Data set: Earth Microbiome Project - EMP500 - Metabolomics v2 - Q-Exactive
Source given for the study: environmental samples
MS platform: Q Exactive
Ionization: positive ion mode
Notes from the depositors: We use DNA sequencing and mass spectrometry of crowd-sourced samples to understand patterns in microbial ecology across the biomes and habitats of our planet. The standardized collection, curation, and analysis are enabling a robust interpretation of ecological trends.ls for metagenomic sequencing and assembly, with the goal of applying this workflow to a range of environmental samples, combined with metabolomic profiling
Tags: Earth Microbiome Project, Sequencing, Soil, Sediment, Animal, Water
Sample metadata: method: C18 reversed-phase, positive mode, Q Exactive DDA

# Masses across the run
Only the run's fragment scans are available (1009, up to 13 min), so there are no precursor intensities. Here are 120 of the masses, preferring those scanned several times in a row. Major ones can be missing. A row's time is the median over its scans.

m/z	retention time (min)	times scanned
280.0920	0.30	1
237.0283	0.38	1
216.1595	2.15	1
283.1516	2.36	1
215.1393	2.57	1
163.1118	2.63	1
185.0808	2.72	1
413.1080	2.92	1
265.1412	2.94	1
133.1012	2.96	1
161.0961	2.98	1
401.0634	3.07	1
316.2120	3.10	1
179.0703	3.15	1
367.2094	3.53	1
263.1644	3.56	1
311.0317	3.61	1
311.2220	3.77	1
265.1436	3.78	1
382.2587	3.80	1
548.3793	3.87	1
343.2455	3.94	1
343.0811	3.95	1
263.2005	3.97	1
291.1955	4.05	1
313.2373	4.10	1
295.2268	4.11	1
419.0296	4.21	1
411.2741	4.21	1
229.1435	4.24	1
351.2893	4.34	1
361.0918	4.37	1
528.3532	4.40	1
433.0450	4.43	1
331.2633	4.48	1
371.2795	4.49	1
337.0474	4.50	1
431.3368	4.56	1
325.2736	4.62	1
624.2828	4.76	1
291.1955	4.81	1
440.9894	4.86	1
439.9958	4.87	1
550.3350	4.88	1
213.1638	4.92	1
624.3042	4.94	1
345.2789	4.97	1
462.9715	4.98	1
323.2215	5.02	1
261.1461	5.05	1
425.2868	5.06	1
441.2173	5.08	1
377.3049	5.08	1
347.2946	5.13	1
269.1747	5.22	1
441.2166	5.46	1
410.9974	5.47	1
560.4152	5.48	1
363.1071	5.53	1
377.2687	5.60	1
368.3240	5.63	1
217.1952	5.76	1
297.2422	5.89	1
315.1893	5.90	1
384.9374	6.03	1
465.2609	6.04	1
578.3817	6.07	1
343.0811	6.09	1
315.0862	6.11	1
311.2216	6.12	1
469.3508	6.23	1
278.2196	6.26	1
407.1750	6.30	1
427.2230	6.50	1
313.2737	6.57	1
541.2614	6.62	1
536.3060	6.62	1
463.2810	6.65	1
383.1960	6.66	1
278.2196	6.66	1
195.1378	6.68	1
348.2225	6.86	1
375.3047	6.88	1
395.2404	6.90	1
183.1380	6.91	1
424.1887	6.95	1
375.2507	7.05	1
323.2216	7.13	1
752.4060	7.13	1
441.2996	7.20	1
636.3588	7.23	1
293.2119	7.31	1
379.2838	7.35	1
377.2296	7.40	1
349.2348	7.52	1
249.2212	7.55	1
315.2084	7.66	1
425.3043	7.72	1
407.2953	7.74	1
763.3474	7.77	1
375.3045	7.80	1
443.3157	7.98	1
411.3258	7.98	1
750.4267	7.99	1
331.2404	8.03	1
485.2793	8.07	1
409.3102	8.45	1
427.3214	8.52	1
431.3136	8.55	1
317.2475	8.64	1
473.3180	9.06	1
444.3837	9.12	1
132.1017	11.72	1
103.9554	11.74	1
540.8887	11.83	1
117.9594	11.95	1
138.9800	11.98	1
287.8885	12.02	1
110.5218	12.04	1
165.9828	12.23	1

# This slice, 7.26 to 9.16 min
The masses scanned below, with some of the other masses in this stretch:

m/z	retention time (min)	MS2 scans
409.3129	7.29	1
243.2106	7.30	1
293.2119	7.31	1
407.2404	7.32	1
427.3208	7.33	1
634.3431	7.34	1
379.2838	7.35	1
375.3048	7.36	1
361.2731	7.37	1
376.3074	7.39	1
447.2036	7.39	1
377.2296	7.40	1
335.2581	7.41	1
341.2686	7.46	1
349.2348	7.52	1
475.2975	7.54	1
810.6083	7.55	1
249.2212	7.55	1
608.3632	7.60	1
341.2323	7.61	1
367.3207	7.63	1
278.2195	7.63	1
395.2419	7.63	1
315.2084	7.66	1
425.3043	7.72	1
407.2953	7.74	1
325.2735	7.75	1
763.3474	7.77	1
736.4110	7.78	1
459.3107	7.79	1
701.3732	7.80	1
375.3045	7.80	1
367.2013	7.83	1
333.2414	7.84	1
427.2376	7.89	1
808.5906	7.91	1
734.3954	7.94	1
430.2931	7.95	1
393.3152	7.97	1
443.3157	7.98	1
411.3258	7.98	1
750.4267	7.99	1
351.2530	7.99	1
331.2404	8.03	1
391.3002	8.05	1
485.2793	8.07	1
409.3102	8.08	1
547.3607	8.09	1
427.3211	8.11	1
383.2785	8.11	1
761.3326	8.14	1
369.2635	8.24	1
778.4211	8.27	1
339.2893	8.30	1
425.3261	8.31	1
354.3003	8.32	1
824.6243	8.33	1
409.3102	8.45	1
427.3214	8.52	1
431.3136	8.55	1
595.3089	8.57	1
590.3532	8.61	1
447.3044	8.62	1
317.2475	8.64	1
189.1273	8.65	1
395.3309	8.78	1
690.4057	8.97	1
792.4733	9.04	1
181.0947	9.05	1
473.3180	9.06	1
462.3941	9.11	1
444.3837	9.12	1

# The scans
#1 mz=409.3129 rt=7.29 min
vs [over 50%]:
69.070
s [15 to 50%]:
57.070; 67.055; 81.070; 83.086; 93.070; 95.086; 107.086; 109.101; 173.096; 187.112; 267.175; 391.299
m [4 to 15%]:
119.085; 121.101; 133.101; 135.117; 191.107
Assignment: Precursor ion composition C23H39F2N4+; no structure assigned.
Peak formulas, by exact mass:
- 57.070 = C4H9+
- 67.055 = C5H7+
- 69.070 = C5H9+
- 81.070 = C6H9+
- 83.086 = C6H11+
- 93.070 = C7H9+
- 95.086 = C7H11+
- 107.086 = C8H11+
- 109.101 = C8H13+
- 119.085 = C9H11+

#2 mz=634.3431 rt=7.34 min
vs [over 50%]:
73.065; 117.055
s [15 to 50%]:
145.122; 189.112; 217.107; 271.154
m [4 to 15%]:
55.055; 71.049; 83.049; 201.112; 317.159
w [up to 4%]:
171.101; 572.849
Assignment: Candidate ion formulas, none certain: C30H52NO13+, score 0.80. The first would be C30H48O13 as [M+NH4]+. Assuming C30H52NO13+: assigned product ions: 317.159 C15H25O7+, 271.154 C14H23O5+, 217.107 C10H17O5+, 201.112 C10H17O4+, 189.112 C9H17O4+, 145.122 C8H17O2+, 117.055 C5H9O3+, 83.049 C5H7O+, 73.065 C4H9O+, 71.049 C4H7O+, 55.055 C4H7+.

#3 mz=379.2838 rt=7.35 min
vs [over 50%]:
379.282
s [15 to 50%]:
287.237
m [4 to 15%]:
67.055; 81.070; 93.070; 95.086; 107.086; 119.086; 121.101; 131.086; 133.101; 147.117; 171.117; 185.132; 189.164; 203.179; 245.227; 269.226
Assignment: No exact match. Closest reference: MG 18:3 ([M+H]+ 353.2686), shifted by +26.0157 (+C2H2). Ion C23H39O4+, neutral C23H38O4. The link is tentative.
Peak formulas, by exact mass:
- 67.055 = C5H7+
- 81.070 = C6H9+
- 93.070 = C7H9+
- 95.086 = C7H11+
- 107.086 = C8H11+
- 119.086 = C9H11+
- 171.117 = C13H15+
- 185.132 = C14H17+
- 189.164 = C14H21+
- 203.179 = C15H23+
- 269.226 = C20H29+
- 287.237 = C20H31O+ (C3H8O3 lost)
- 379.282 = precursor

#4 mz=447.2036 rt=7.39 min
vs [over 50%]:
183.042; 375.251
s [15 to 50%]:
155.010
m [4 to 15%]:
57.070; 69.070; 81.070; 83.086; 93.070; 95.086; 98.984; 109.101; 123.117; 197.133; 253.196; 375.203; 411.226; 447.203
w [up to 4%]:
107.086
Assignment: Low-mass fragments fit 109.101 C8H13+, 95.086 C7H11+, 93.070 C7H9+, 83.086 C6H11+, 81.070 C6H9+, 69.070 C5H9+.

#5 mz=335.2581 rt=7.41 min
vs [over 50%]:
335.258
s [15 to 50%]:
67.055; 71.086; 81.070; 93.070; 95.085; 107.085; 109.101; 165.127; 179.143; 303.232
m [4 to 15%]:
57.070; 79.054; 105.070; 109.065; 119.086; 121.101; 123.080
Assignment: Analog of FA 18:3 methyl ester; mass difference +42.0106, +C2H2O. Likely C21H34O3, observed as [M+H]+. Treat the relationship as a lead only.
Peak formulas, by exact mass:
- 57.070 = C4H9+
- 67.055 = C5H7+
- 71.086 = C5H11+
- 79.054 = C6H7+
- 81.070 = C6H9+
- 93.070 = C7H9+
- 95.085 = C7H11+
- 105.070 = C8H9+
- 107.085 = C8H11+
- 109.065 = C7H9O+
- 109.101 = C8H13+
- 119.086 = C9H11+
- 123.080 = C8H11O+
- 165.127 = C11H17O+
- 179.143 = C12H19O+
- 303.232 = C20H31O2+ (CH4O lost)
- 335.258 = precursor

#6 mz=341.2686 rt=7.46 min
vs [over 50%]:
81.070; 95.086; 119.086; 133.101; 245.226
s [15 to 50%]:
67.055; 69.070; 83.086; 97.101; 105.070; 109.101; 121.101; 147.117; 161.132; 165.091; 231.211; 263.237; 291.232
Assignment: Level 3: related to the [M+H]+ ion of Nephromopsic acid, CCCCCCCCCCCCCC1OC(=O)C(C)C1C(=O)O, with +CH2 (+14.0157 Da). Likely C20H36O4, observed as [M+H]+. Suggests one more CH2 (methylated form or homolog). The formula is firmer than the structure.
Peak formulas, by exact mass:
- 67.055 = C5H7+
- 69.070 = C5H9+
- 81.070 = C6H9+
- 83.086 = C6H11+
- 95.086 = C7H11+
- 97.101 = C7H13+
- 105.070 = C8H9+
- 109.101 = C8H13+
- 119.086 = C9H11+
- 161.132 = C12H17+
- 165.091 = C10H13O2+
- 231.211 = C17H27+
- 245.226 = C18H29+
- 263.237 = C18H31O+ (C2H6O3 lost)
- 291.232 = C19H31O2+

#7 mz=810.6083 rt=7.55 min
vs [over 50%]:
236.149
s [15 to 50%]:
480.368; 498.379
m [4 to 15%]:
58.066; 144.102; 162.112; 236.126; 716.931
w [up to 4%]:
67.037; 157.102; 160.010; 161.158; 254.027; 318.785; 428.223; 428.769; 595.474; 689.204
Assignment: Best ion formula, uncertain: C46H84NO10+. This ion alone may not settle the call.
Peak formulas, by exact mass:
- 58.066 = C3H8N+
- 144.102 = C7H14NO2+
- 162.112 = C7H16NO3+
- 236.149 = C10H22NO5+
- 480.368 = C28H50NO5+
- 498.379 = C28H52NO6+

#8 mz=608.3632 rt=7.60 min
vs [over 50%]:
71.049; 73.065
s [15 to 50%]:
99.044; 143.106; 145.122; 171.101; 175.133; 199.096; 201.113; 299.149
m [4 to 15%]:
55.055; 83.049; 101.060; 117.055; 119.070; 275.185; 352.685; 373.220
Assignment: Low-mass fragments fit 171.101 C9H15O3+, 145.122 C8H17O2+, 143.106 C8H15O2+, 117.055 C5H9O3+, 101.060 C5H9O2+, 99.044 C5H7O2+, 83.049 C5H7O+, 73.065 C4H9O+, 71.049 C4H7O+, 55.055 C4H7+. Candidate ion formulas, none certain: C29H54NO12+, score 0.21.

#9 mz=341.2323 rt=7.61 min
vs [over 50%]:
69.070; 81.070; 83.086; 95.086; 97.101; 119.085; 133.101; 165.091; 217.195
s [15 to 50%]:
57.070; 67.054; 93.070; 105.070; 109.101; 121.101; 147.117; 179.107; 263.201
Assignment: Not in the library, but it fragments like Acaranoic acid (CCCCCCCCCCC1CC(C(=O)O)C(C)C(=O)O1) offset by +42.0106 = +C2H2O. That gives C19H32O5 ([M+H]+). Suggests an acetyl group added. The link is tentative.
Peak formulas, by exact mass:
- 57.070 = C4H9+
- 67.054 = C5H7+
- 69.070 = C5H9+
- 81.070 = C6H9+
- 83.086 = C6H11+
- 93.070 = C7H9+
- 95.086 = C7H11+
- 97.101 = C7H13+
- 105.070 = C8H9+
- 109.101 = C8H13+
- 119.085 = C9H11+
- 165.091 = C10H13O2+
- 179.107 = C11H15O2+
- 217.195 = C16H25+
- 263.201 = C17H27O2+ (C2H6O3 lost)

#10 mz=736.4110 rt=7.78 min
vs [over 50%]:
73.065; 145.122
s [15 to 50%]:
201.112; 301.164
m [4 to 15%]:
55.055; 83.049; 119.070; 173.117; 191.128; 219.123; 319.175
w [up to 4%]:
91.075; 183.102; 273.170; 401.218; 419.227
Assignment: C35H62NO15+; most likely C35H58O15 as [M+NH4]+. No structure assigned.
Ranked candidates for C35H58O15 [M+NH4]+:
- CC(C)C(O)C(=O)OC(C(=O)OC(C(=O)OC(C(=O)OC(C(=O)OC(C(=O)OC(C(=O)O)C(C)C)C(C)C)C(C)C)C(C)C)C(C)C)C(C)C (in silico): 0.22
- none of these: 0.78
Peak formulas, by exact mass:
- 55.055 = C4H7+
- 73.065 = C4H9O+
- 83.049 = C5H7O+
- 119.070 = C5H11O3+
- 145.122 = C8H17O2+
- 173.117 = C9H17O3+
- 191.128 = C9H19O4+
- 201.112 = C10H17O4+
- 219.123 = C10H19O5+
- 301.164 = C15H25O6+
- 319.175 = C15H27O7+

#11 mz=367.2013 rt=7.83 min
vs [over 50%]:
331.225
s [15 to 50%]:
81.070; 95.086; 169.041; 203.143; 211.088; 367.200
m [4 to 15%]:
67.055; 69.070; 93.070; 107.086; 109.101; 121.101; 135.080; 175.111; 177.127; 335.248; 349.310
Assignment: Mass differences fit HCl to 331.225. Low-mass fragments fit 135.080 C9H11O+, 109.101 C8H13+, 107.086 C8H11+, 95.086 C7H11+, 93.070 C7H9+, 81.070 C6H9+, 69.070 C5H9+, 67.055 C5H7+.

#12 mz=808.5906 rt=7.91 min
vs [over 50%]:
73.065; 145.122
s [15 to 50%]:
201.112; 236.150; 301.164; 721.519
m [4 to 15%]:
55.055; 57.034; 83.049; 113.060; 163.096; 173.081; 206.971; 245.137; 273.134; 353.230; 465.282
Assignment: Low-mass fragments fit 173.081 C8H13O4+, 145.122 C8H17O2+, 113.060 C6H9O2+, 83.049 C5H7O+, 73.065 C4H9O+, 57.034 C3H5O+, 55.055 C4H7+.

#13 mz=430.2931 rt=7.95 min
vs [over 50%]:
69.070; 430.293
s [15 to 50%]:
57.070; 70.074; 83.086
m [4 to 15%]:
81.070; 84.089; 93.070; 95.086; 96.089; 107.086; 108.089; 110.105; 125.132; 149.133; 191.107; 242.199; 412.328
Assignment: Best ion formula, uncertain: C24H41NNaO4+. This ion alone may not settle the call.
Peak formulas, by exact mass:
- 57.070 = C4H9+
- 69.070 = C5H9+
- 81.070 = C6H9+
- 83.086 = C6H11+
- 93.070 = C7H9+
- 95.086 = C7H11+
- 107.086 = C8H11+
- 125.132 = C9H17+
- 149.133 = C11H17+
- 191.107 = C12H15O2+
- 430.293 = precursor

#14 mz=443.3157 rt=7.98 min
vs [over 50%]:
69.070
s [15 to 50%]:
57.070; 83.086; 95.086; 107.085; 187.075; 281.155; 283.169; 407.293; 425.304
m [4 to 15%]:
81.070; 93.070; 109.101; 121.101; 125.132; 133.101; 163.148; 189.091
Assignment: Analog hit: Ergosterol peroxide | CC(C)C(C)C=CC(C)C1CCC2C1(C)CCC1C23C=CC2(CC(O)CCC12C)OO3 | [M+H]+ | delta +13.9793 | +O -H2. Ion C28H43O4+, neutral C28H42O4. The scaffold is a hypothesis.
Peak formulas, by exact mass:
- 57.070 = C4H9+
- 69.070 = C5H9+
- 81.070 = C6H9+
- 83.086 = C6H11+
- 93.070 = C7H9+
- 95.086 = C7H11+
- 107.085 = C8H11+
- 109.101 = C8H13+
- 163.148 = C12H19+
- 187.075 = C12H11O2+
- 189.091 = C12H13O2+
- 283.169 = C19H23O2+

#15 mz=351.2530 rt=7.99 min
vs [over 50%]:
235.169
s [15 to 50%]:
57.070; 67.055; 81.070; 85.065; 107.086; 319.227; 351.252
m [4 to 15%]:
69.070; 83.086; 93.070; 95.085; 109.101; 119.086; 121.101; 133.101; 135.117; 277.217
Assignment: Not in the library, but it fragments like FA 18:3;O offset by +56.0262 = +C3H4O. So [M+H]+ of C21H34O4. The link is tentative.
Peak formulas, by exact mass:
- 67.055 = C5H7+
- 69.070 = C5H9+
- 81.070 = C6H9+
- 83.086 = C6H11+
- 93.070 = C7H9+
- 95.085 = C7H11+
- 107.086 = C8H11+
- 109.101 = C8H13+
- 119.086 = C9H11+
- 235.169 = C15H23O2+
- 277.217 = C18H29O2+ (C3H6O2 lost)
- 351.252 = precursor

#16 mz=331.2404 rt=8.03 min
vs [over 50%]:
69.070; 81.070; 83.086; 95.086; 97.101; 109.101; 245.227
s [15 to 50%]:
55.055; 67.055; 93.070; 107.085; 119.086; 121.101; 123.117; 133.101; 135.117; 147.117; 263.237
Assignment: Low-mass fragments fit 119.086 C9H11+, 109.101 C8H13+, 107.085 C8H11+, 97.101 C7H13+, 95.086 C7H11+, 93.070 C7H9+, 83.086 C6H11+, 81.070 C6H9+, 69.070 C5H9+, 67.055 C5H7+.

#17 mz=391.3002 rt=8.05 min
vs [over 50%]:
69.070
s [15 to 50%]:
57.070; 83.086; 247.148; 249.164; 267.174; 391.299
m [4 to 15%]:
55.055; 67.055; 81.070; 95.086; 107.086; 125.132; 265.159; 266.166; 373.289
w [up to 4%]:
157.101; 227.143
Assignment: Ion formula C28H39O+; adduct and structure open.
Peak formulas, by exact mass:
- 55.055 = C4H7+
- 57.070 = C4H9+
- 67.055 = C5H7+
- 69.070 = C5H9+
- 81.070 = C6H9+
- 83.086 = C6H11+
- 95.086 = C7H11+
- 107.086 = C8H11+
- 125.132 = C9H17+
- 247.148 = C19H19+
- 249.164 = C19H21+
- 265.159 = C19H21O+
- 267.174 = C19H23O+
- 373.289 = C28H37+ (H2O lost)
- 391.299 = precursor

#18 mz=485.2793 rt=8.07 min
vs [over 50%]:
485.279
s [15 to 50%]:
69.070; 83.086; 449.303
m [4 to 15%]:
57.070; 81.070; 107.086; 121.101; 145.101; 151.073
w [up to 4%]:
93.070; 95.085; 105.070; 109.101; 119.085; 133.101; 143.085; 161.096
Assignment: C28H43ClNaO3+; most likely C28H43ClO3 as [M+Na]+. No structure assigned. Class: Steroids and steroid derivatives.
Ranked candidates for C28H43ClO3 [M+Na]+:
- Yonarasterol G, CC(C)C(C)C=CC(C)C1CCC2C3CC(Cl)C4(O)CC=CC(=O)C4(C)C3C(O)CC12C: 0.19
- none of these: 0.81
Peak formulas, by exact mass:
- 57.070 = C4H9+
- 69.070 = C5H9+
- 81.070 = C6H9+
- 83.086 = C6H11+
- 93.070 = C7H9+
- 95.085 = C7H11+
- 105.070 = C8H9+
- 107.086 = C8H11+
- 109.101 = C8H13+
- 119.085 = C9H11+
- 143.085 = C11H11+
- 151.073 = C7H12NaO2+
- 161.096 = C11H13O+
- 449.303 = C28H42NaO3+ (HCl lost)
- 485.279 = precursor

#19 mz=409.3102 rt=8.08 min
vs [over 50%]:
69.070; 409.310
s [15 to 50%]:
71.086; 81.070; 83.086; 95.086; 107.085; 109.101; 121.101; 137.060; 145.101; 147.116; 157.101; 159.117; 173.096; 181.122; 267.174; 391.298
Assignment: Ion formula C28H41O2+; adduct and structure open.
Peak formulas, by exact mass:
- 69.070 = C5H9+
- 71.086 = C5H11+
- 81.070 = C6H9+
- 83.086 = C6H11+
- 95.086 = C7H11+
- 107.085 = C8H11+
- 109.101 = C8H13+
- 137.060 = C8H9O2+
- 157.101 = C12H13+
- 159.117 = C12H15+
- 173.096 = C12H13O+
- 181.122 = C11H17O2+
- 267.174 = C19H23O+
- 391.298 = C28H39O+ (H2O lost)
- 409.310 = precursor

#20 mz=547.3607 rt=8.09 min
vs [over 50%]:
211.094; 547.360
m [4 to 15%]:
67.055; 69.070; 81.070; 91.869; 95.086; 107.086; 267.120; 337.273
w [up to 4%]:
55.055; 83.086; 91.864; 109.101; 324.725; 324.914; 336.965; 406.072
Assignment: C30H52NaO7+; most likely C30H52O7 as [M+Na]+. No structure assigned.
Peak formulas, by exact mass:
- 55.055 = C4H7+
- 67.055 = C5H7+
- 69.070 = C5H9+
- 81.070 = C6H9+
- 83.086 = C6H11+
- 95.086 = C7H11+
- 107.086 = C8H11+
- 109.101 = C8H13+
- 211.094 = C9H16NaO4+
- 267.120 = C12H20NaO5+
- 337.273 = C21H37O3+
- 547.360 = precursor

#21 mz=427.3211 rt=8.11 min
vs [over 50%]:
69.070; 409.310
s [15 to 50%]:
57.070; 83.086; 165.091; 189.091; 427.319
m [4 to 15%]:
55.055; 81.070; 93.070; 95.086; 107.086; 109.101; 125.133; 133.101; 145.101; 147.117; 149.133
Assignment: C28H43O3+; most likely C28H42O3 as [M+H]+. No structure assigned.
Ranked candidates for C28H42O3 [M+H]+:
- 5,8-Epidioxyergosta-6,9(11),22-trien-3-ol, CC(C)C(C)C=CC(C)C1CCC2C34C=CC5(CC(O)CCC5(C)C3=CCC12C)OO4: 0.07
- CC(C)C(C)C=CC(C)C1CCC2C3C(=O)C4OC45CC(O)CCC5(C)C3=CCC12C: 0.06
- none of these: 0.87
Peak formulas, by exact mass:
- 55.055 = C4H7+
- 57.070 = C4H9+
- 69.070 = C5H9+
- 81.070 = C6H9+
- 83.086 = C6H11+
- 93.070 = C7H9+
- 95.086 = C7H11+
- 107.086 = C8H11+
- 109.101 = C8H13+
- 125.133 = C9H17+
- 149.133 = C11H17+
- 165.091 = C10H13O2+
- 189.091 = C12H13O2+
- 409.310 = C28H41O2+ (H2O lost)
- 427.319 = precursor

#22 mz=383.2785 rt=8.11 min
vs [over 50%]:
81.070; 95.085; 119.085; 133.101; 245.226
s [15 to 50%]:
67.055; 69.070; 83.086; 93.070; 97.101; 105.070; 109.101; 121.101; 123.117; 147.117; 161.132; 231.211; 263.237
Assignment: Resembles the [M+H]+ spectrum of Neodihydroprotolichesterinic acid (CC1C(=O)OC(CCCCCCCCCC(C)(C)C)C1C(=O)O, m/z 327.2530); the precursor differs by +C3H4O. So [M+H]+ of C22H38O5. The formula is firmer than the structure.
Peak formulas, by exact mass:
- 67.055 = C5H7+
- 69.070 = C5H9+
- 81.070 = C6H9+
- 83.086 = C6H11+
- 93.070 = C7H9+
- 95.085 = C7H11+
- 97.101 = C7H13+
- 105.070 = C8H9+
- 109.101 = C8H13+
- 119.085 = C9H11+
- 161.132 = C12H17+
- 245.226 = C18H29+
- 263.237 = C18H31O+

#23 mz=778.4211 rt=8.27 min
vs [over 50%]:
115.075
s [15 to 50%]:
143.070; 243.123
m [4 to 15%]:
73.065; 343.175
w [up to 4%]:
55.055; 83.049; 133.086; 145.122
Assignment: Low-mass fragments fit 143.070 C7H11O3+, 115.075 C6H11O2+, 73.065 C4H9O+.

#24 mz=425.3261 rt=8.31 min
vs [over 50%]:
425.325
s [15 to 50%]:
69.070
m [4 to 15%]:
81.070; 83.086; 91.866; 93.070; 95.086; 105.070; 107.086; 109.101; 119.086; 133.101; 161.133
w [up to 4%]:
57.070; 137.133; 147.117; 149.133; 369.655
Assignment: Ion formula C25H45O5+; adduct and structure open.
Peak formulas, by exact mass:
- 57.070 = C4H9+
- 69.070 = C5H9+
- 81.070 = C6H9+
- 83.086 = C6H11+
- 93.070 = C7H9+
- 95.086 = C7H11+
- 105.070 = C8H9+
- 107.086 = C8H11+
- 109.101 = C8H13+
- 119.086 = C9H11+
- 137.133 = C10H17+
- 149.133 = C11H17+
- 161.133 = C12H17+
- 425.325 = precursor

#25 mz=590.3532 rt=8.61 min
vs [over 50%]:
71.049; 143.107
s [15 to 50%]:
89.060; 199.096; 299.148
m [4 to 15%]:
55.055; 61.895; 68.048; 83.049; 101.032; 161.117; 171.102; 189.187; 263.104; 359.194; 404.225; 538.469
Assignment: Best ion formula, uncertain: C29H52NO11+.
Peak formulas, by exact mass:
- 55.055 = C4H7+
- 71.049 = C4H7O+
- 83.049 = C5H7O+
- 89.060 = C4H9O2+
- 143.107 = C8H15O2+
- 161.117 = C8H17O3+
- 171.102 = C9H15O3+
- 199.096 = C10H15O4+
- 299.148 = C15H23O6+

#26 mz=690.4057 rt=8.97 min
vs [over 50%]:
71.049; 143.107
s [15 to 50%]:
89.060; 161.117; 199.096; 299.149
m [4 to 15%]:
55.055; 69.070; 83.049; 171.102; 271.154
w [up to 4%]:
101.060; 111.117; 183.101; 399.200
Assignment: Best ion formula, uncertain: C34H60NO13+.
Peak formulas, by exact mass:
- 55.055 = C4H7+
- 69.070 = C5H9+
- 71.049 = C4H7O+
- 83.049 = C5H7O+
- 89.060 = C4H9O2+
- 143.107 = C8H15O2+
- 161.117 = C8H17O3+
- 171.102 = C9H15O3+
- 199.096 = C10H15O4+
- 271.154 = C14H23O5+
- 299.149 = C15H23O6+

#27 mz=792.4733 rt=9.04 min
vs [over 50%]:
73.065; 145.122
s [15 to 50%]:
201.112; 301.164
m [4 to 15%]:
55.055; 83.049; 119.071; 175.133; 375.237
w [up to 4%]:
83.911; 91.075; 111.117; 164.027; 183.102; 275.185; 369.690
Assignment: Low-mass fragments fit 145.122 C8H17O2+, 83.049 C5H7O+, 73.065 C4H9O+, 55.055 C4H7+.

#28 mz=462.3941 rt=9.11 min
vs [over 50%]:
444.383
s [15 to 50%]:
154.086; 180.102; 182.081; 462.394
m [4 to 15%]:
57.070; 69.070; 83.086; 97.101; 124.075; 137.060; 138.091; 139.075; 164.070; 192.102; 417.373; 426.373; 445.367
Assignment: Ion formula C29H52NO3+; adduct and structure open.
Peak formulas, by exact mass:
- 57.070 = C4H9+
- 69.070 = C5H9+
- 83.086 = C6H11+
- 97.101 = C7H13+
- 124.075 = C7H10NO+
- 137.060 = C8H9O2+
- 138.091 = C8H12NO+
- 139.075 = C8H11O2+
- 154.086 = C8H12NO2+
- 164.070 = C9H10NO2+
- 180.102 = C10H14NO2+
- 182.081 = C9H12NO3+
- 192.102 = C11H14NO2+
- 417.373 = C28H49O2+ (CH3NO lost)
- 426.373 = C29H48NO+ (2 H2O lost)
- 444.383 = C29H50NO2+ (H2O lost)
- 445.367 = C29H49O3+ (NH3 lost)
- 462.394 = precursor

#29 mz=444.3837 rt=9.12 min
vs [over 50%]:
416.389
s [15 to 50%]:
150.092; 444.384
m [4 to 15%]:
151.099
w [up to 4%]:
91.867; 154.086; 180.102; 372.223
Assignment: Best ion formula, uncertain: C29H50NO2+. This ion alone may not settle the call.
Peak formulas, by exact mass:
- 150.092 = C9H12NO+
- 416.389 = C28H50NO+ (CO lost)
- 444.384 = precursor

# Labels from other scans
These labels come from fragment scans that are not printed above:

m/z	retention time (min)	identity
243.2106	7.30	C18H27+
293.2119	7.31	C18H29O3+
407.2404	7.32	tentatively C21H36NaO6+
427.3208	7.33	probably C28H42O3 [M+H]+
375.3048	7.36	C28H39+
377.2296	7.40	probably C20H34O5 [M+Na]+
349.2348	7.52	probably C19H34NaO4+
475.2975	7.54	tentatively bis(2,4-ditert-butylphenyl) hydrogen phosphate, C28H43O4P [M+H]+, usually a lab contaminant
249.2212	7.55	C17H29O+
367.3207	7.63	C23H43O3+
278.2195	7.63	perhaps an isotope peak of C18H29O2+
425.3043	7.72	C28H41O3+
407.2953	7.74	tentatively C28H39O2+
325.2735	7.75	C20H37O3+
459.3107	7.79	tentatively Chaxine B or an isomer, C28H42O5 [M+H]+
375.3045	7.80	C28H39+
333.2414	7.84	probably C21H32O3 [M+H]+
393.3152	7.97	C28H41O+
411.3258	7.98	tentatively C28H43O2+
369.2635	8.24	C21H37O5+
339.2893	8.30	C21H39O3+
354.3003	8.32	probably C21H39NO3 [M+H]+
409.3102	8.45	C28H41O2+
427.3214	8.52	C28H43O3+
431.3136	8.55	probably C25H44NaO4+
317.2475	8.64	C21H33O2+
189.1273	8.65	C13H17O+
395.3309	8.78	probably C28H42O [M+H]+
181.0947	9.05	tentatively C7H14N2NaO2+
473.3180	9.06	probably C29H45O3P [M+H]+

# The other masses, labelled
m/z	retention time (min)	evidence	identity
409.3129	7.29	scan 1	C23H39F2N4+
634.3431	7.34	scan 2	no label
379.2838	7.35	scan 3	probably C23H38O4 [M+H]+
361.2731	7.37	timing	probably [M+H-H2O]+ of the molecule that gives 379.2838 (C23H38O4)
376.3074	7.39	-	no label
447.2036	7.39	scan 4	no label
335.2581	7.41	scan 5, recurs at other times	probably C21H34O3 [M+H]+ (perhaps background, or a peak's tail)
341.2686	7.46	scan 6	probably C20H36O4 [M+H]+
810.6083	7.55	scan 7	tentatively C46H84NO10+
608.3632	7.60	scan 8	no label
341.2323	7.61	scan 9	probably C19H32O5 [M+H]+
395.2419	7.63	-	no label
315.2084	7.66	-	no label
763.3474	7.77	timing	probably [M+2Na-H]+ of the molecule that gives 736.4110 (C35H58O15)
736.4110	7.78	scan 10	probably C35H58O15 [M+NH4]+
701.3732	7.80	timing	probably [M+H-H2O]+ of the molecule that gives 736.4110 (C35H58O15)
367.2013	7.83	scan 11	no label
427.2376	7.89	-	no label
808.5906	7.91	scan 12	no label
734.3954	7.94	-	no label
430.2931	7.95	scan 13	tentatively C24H41NNaO4+
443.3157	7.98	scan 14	probably C28H42O4 [M+H]+
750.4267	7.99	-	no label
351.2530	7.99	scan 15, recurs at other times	probably C21H34O4 [M+H]+ (perhaps background, or a peak's tail)
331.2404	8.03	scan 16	no label
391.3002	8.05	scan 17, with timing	probably [M+H-2H2O]+ of the molecule that gives 427.3211 (C28H42O3)
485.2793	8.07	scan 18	probably C28H43ClO3 [M+Na]+
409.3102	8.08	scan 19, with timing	probably [M+H-H2O]+ of the molecule that gives 427.3211 (C28H42O3)
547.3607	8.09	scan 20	probably C30H52O7 [M+Na]+
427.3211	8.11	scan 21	probably C28H42O3 [M+H]+
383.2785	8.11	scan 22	probably C22H38O5 [M+H]+
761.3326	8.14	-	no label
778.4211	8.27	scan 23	no label
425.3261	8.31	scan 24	C25H45O5+
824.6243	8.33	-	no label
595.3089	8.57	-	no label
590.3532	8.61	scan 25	tentatively C29H52NO11+
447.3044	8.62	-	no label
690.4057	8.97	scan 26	tentatively C34H60NO13+
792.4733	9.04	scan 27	no label
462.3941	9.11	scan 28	C29H52NO3+
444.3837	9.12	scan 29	tentatively C29H50NO2+

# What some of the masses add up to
- At 7.35 min, 2 masses probably come from one molecule, C23H38O4: 379.2838 [M+H]+ and 361.2731 [M+H-H2O]+.
- At 7.78 min, 3 masses probably come from one molecule, C35H58O15: 736.4110 [M+NH4]+, 701.3732 [M+H-H2O]+ and 763.3474 [M+2Na-H]+.
- At 8.11 min, 3 masses probably come from one molecule, C28H42O3: 427.3211 [M+H]+, 409.3102 [M+H-H2O]+ and 391.3002 [M+H-2H2O]+.